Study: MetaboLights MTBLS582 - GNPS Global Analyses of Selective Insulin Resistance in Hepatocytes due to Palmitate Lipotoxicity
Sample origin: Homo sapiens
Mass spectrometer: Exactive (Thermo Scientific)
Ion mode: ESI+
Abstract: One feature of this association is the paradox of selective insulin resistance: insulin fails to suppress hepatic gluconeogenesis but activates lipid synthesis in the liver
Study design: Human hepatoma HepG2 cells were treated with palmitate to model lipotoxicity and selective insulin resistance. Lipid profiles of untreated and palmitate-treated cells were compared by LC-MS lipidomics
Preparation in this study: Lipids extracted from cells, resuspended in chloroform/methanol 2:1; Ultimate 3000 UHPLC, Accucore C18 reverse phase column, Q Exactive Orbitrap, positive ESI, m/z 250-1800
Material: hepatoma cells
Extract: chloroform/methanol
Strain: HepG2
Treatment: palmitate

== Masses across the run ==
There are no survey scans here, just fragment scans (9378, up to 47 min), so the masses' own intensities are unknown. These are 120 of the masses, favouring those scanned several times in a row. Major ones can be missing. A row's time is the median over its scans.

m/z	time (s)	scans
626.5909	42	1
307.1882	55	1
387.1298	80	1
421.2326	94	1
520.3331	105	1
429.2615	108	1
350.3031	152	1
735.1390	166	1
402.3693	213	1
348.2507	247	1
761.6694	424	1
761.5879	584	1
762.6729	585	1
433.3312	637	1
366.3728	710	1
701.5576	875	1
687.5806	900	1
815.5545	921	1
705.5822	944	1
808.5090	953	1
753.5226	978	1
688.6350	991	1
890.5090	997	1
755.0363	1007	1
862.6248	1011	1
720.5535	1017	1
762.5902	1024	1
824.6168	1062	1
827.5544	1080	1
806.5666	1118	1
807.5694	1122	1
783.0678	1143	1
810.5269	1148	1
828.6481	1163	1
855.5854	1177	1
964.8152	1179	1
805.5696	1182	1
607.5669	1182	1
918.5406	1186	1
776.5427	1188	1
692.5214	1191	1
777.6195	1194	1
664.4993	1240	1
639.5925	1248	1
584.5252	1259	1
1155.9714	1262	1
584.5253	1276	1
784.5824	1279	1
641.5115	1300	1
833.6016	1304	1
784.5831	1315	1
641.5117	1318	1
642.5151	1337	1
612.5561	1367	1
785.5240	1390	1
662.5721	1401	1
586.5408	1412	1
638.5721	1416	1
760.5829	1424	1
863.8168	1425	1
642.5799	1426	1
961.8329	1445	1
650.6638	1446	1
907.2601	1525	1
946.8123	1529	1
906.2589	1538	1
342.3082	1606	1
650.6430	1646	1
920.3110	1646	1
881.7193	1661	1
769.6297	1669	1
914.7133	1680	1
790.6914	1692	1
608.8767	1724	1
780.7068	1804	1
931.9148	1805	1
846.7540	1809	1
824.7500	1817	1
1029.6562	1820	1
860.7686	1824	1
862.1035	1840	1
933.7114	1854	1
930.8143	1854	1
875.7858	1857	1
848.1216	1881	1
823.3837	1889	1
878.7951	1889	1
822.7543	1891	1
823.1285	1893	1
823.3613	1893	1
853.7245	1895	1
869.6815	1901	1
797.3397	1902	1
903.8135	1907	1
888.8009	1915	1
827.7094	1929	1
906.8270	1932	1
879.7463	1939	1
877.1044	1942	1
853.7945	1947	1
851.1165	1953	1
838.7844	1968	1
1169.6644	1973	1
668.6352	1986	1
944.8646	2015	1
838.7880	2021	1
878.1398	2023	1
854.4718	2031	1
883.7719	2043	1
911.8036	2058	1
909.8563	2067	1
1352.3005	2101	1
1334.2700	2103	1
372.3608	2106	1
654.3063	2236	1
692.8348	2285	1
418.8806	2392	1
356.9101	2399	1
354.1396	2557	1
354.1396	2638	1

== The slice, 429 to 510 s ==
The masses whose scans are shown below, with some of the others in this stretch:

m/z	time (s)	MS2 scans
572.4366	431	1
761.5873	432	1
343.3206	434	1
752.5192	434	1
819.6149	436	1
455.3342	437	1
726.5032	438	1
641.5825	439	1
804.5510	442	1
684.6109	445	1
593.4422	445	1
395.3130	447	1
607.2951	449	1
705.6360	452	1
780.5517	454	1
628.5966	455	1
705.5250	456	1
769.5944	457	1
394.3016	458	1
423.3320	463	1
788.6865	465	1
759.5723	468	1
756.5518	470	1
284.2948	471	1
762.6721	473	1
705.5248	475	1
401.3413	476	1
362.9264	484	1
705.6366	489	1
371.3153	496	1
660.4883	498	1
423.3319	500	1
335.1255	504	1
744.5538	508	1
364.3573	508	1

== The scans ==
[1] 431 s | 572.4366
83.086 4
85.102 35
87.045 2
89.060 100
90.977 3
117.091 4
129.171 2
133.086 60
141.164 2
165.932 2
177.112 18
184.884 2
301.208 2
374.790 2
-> Ion C28H62NO10+, likely [M+NH4]+ of C28H58O10; structure open. Confidence 0.96. Likely class: Organooxygen compounds.
Possible structures for C28H58O10 [M+NH4]+ (probability): CCCCCCCCCCOCCOCCOCCOCCOCCOCCOCCOCCOCCO: 0.29; CC(C)CCCCCCCOCCOCCOCCOCCOCCOCCOCCOCCOCCO: 0.05; other: 0.66
Peaks: m/z 177.112 C8H17O4+; m/z 133.086 C6H13O3+; m/z 89.060 C4H9O2+; m/z 85.102 C6H13+

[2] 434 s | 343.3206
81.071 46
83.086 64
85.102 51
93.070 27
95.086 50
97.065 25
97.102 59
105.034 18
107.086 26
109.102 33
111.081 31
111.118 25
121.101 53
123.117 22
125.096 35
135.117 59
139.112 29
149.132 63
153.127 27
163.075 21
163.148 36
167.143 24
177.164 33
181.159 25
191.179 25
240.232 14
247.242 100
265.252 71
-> Ion C21H43O3+, likely [M+H]+ of C21H42O3; structure open. Confidence 0.99. Likely class: Fatty Acyls.
Peaks: m/z 247.242 C18H31+; m/z 181.159 C12H21O+; m/z 177.164 C13H21+; m/z 167.143 C11H19O+; m/z 163.148 C12H19+; m/z 153.127 C10H17O+; m/z 149.132 C11H17+; m/z 139.112 C9H15O+; m/z 135.117 C10H15+; m/z 125.096 C8H13O+; m/z 123.117 C9H15+; m/z 121.101 C9H13+; m/z 111.118 C8H15+; m/z 111.081 C7H11O+; m/z 109.102 C8H13+; m/z 107.086 C8H11+; m/z 97.102 C7H13+; m/z 97.065 C6H9O+; m/z 95.086 C7H11+; m/z 93.070 C7H9+; m/z 85.102 C6H13+; m/z 83.086 C6H11+; m/z 81.071 C6H9+

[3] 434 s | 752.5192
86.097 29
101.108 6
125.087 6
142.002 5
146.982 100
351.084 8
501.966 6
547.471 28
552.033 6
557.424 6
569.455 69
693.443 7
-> Ion C40H76NNaO8P+, likely [M+Na]+ of C40H76NO8P; structure open. Confidence 0.95.
Peaks: m/z 547.471 C33H64NaO4+; m/z 146.982 C2H5NaO4P+; m/z 86.097 C5H12N+

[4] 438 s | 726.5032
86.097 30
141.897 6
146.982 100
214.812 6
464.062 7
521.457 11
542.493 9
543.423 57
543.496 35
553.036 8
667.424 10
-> Probably PC 30:1, C38H74NO8P, as [M+Na]+. Confidence 0.75.
Peaks: m/z 542.493 C34H65NNaO2+; m/z 146.982 C2H5NaO4P+; m/z 86.097 C5H12N+

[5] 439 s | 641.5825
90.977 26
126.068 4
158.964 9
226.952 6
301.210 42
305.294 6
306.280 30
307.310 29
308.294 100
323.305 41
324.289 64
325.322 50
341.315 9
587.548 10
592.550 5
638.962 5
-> Composition C38H77N2O5+; not identified further. This ion alone may not settle the call.

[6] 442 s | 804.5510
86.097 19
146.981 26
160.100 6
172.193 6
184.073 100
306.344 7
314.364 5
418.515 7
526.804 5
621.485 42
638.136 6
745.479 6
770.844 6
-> Probably PC 38:7, C46H78NO8P, as [M+H]+. This scan alone may not settle the call. Confidence 0.75.
Peaks: m/z 184.073 C5H15NO4P+; m/z 86.097 C5H12N+

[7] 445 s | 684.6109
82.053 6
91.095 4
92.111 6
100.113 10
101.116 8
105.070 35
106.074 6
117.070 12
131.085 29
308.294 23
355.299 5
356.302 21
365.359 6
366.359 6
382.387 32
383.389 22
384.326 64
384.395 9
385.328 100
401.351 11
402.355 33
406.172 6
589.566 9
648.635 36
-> Fragments with one fitting formula: 117.070 C9H9+, 105.070 C8H9+, 100.113 C6H14N+.

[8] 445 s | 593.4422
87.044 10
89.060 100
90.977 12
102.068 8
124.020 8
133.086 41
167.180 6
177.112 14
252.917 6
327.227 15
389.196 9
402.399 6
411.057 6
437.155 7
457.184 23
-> Fragments with one fitting formula: 167.180 C12H23+, 133.086 C6H13O3+, 89.060 C4H9O2+, 87.044 C4H7O2+. Often a marker: 133.086 (polyethylene glycol unit), 89.060 (polyethylene glycol unit); isomers are possible.

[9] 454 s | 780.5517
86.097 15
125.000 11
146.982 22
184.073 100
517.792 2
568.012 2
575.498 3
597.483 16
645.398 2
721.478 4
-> Probably PC 36:5, C44H78NO8P, as [M+H]+. Confidence 0.82.
Peaks: m/z 184.073 C5H15NO4P+; m/z 125.000 C2H6O4P+; m/z 86.097 C5H12N+

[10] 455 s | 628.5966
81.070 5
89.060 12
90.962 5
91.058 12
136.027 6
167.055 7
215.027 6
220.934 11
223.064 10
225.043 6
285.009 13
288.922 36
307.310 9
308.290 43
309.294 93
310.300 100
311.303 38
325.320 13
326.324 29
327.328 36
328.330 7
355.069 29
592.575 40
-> Fragments with one fitting formula: 89.060 C4H9O2+, 81.070 C6H9+.

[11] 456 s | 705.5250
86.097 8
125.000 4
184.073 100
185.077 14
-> Probably PC 30:1, C38H74NO8P, as [M+H]+. The selected precursor is its M+1 isotope peak. Confidence 0.72.

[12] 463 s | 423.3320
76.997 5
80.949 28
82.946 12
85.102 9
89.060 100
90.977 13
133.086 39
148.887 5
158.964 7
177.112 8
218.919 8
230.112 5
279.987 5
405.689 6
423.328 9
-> Ion formula probably C22H47O7+. This ion alone may not settle the call. Confidence 0.76.
Peaks: m/z 177.112 C8H17O4+; m/z 133.086 C6H13O3+; m/z 89.060 C4H9O2+; m/z 85.102 C6H13+

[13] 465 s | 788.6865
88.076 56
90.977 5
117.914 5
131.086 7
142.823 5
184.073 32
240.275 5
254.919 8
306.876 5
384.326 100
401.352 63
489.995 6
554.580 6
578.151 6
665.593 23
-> Fragments with one fitting formula: 131.086 C10H11+, 88.076 C4H10NO+.

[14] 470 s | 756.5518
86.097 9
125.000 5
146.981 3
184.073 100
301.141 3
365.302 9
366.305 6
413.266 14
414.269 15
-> Ion C42H79NO8P+, likely [M+H]+ of C42H78NO8P; structure open. Confidence 0.91.
Peaks: m/z 184.073 C5H15NO4P+; m/z 125.000 C2H6O4P+; m/z 86.097 C5H12N+

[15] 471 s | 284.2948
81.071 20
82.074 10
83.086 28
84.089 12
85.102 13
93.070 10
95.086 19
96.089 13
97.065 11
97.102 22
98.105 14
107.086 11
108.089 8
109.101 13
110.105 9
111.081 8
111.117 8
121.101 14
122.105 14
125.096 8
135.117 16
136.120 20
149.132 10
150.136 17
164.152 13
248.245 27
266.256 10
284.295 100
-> Composition C18H38NO+; not identified further.

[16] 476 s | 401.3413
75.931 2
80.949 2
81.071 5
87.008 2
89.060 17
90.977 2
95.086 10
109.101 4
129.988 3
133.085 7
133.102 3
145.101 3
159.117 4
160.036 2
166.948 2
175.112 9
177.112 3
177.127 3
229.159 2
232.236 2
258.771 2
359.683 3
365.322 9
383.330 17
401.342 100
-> Ion C27H45O2+, likely [M+H]+ of C27H44O2; structure open. Confidence 0.80.
Possible structures for C27H44O2 [M+H]+ (probability): alfacalcidol, C=C1C(=CC=C2CCCC3(C)C2CCC3C(C)CCCC(C)C)CC(O)CC1O: 0.22; 7-Oxocholesterol, CC(C)CCCC(C)C1CCC2C3C(=O)C=C4CC(O)CCC4(C)C3CCC12C: 0.10; CC(C)CCCC(C)C1CCC2C3C(C=O)=C4CC(O)CCC4(C)C3CCC12C: 0.06; other: 0.62
Peaks: m/z 401.342 C27H45O2+ (precursor); m/z 365.322 C27H41+ (loss of 2 H2O); m/z 229.159 C16H21O+; m/z 175.112 C12H15O+; m/z 159.117 C12H15+; m/z 145.101 C11H13+; m/z 133.102 C10H13+; m/z 109.101 C8H13+; m/z 95.086 C7H11+; m/z 81.071 C6H9+

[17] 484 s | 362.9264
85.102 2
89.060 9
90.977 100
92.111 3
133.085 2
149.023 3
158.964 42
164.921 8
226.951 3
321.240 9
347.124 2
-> Likely salt cluster ion. Confidence 0.94.

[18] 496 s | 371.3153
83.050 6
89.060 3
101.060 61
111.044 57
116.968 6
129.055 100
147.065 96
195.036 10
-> Tentatively Di(2-ethylhexyl) adipate, CCCCC(CC)COC(=O)CCCCC(=O)OCC(CC)CCCC (C22H42O4, [M+H]+). Confidence 0.53.
Possible structures for C22H42O4 [M+H]+ (probability): Di(2-ethylhexyl) adipate, CCCCC(CC)COC(=O)CCCCC(=O)OCC(CC)CCCC: 0.53; bis(2,2,4-trimethylpentyl) hexanedioate, CC(C)CC(C)(C)COC(=O)CCCCC(=O)OCC(C)(C)CC(C)C: 0.05; Dioctyl adipate, CCCCCCCCOC(=O)CCCCC(=O)OCCCCCCCC: 0.04; other: 0.38
Peaks: m/z 147.065 C6H11O4+; m/z 129.055 C6H9O3+; m/z 111.044 C6H7O2+; m/z 101.060 C5H9O2+; m/z 83.050 C5H7O+

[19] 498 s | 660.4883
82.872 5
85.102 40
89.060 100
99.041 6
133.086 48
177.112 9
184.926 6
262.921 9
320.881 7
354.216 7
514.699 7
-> Ion C32H70NO12+, likely [M+NH4]+ of C32H66O12; structure open. Confidence 0.93. Likely class: Organooxygen compounds.
Possible structures for C32H66O12 [M+NH4]+ (probability): CCCCCCCCCCOCCOCCOCCOCCOCCOCCOCCOCCOCCOCCOCCO: 0.47; other: 0.53
Peaks: m/z 177.112 C8H17O4+; m/z 133.086 C6H13O3+; m/z 89.060 C4H9O2+; m/z 85.102 C6H13+

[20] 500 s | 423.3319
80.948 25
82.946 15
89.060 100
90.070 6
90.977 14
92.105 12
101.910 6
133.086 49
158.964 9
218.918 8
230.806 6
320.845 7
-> Composition C22H47O7+; not identified further. This ion alone may not settle the call. Confidence 0.91.
Peaks: m/z 133.086 C6H13O3+; m/z 89.060 C4H9O2+

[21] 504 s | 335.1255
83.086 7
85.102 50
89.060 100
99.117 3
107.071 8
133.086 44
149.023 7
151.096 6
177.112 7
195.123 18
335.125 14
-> Ion formula probably C19H20NaO4+. This ion alone may not settle the call. Confidence 0.70.
Peaks: m/z 335.125 C19H20NaO4+ (precursor); m/z 149.023 C8H5O3+; m/z 107.071 C4H11O3+; m/z 85.102 C6H13+; m/z 83.086 C6H11+

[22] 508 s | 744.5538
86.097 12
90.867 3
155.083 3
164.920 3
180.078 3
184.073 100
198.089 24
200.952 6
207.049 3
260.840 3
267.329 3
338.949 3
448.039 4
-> Composition C41H79NO8P+; not identified further. Confidence 0.97.
Peaks: m/z 198.089 C6H17NO4P+; m/z 184.073 C5H15NO4P+; m/z 86.097 C5H12N+

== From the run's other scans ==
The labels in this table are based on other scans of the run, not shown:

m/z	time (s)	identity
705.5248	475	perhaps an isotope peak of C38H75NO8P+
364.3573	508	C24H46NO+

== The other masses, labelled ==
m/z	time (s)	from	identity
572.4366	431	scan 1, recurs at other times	probably C28H58O10 [M+NH4]+ (perhaps background, or a peak's tail)
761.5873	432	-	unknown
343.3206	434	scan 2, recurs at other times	probably C21H42O3 [M+H]+ (perhaps background, or a peak's tail)
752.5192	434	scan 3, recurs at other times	probably C40H76NO8P [M+Na]+ (perhaps background, or a peak's tail)
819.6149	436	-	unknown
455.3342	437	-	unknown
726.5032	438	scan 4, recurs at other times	likely PC 30:1, C38H74NO8P [M+Na]+ (perhaps background, or a peak's tail)
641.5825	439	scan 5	probably C38H77N2O5+
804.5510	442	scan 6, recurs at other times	likely PC 38:7, C46H78NO8P [M+H]+ (perhaps background, or a peak's tail)
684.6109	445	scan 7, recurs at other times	unknown (perhaps background, or a peak's tail)
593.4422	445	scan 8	unknown
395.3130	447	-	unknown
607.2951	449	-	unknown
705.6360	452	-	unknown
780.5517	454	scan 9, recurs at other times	likely PC 36:5, C44H78NO8P [M+H]+ (perhaps background, or a peak's tail)
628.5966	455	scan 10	unknown
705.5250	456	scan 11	perhaps an isotope peak of C38H75NO8P+
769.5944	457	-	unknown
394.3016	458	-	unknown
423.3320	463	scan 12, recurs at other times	tentatively C22H47O7+ (perhaps background, or a peak's tail)
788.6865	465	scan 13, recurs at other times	unknown (perhaps background, or a peak's tail)
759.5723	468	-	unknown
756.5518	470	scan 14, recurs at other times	probably C42H78NO8P [M+H]+ (perhaps background, or a peak's tail)
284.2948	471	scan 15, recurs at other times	probably C18H38NO+ (perhaps background, or a peak's tail)
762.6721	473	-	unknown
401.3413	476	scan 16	probably C27H44O2 [M+H]+
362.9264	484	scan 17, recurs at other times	probably a salt cluster ion (perhaps background, or a peak's tail)
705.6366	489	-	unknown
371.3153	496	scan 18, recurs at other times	tentatively Di(2-ethylhexyl) adipate, C22H42O4 [M+H]+, usually a lab contaminant (perhaps background, or a peak's tail)
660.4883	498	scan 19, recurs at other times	probably C32H66O12 [M+NH4]+ (perhaps background, or a peak's tail)
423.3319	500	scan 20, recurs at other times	probably C22H47O7+ (perhaps background, or a peak's tail)
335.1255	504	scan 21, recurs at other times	tentatively C19H20NaO4+ (perhaps background, or a peak's tail)
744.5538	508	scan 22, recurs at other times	C41H79NO8P+ (perhaps background, or a peak's tail)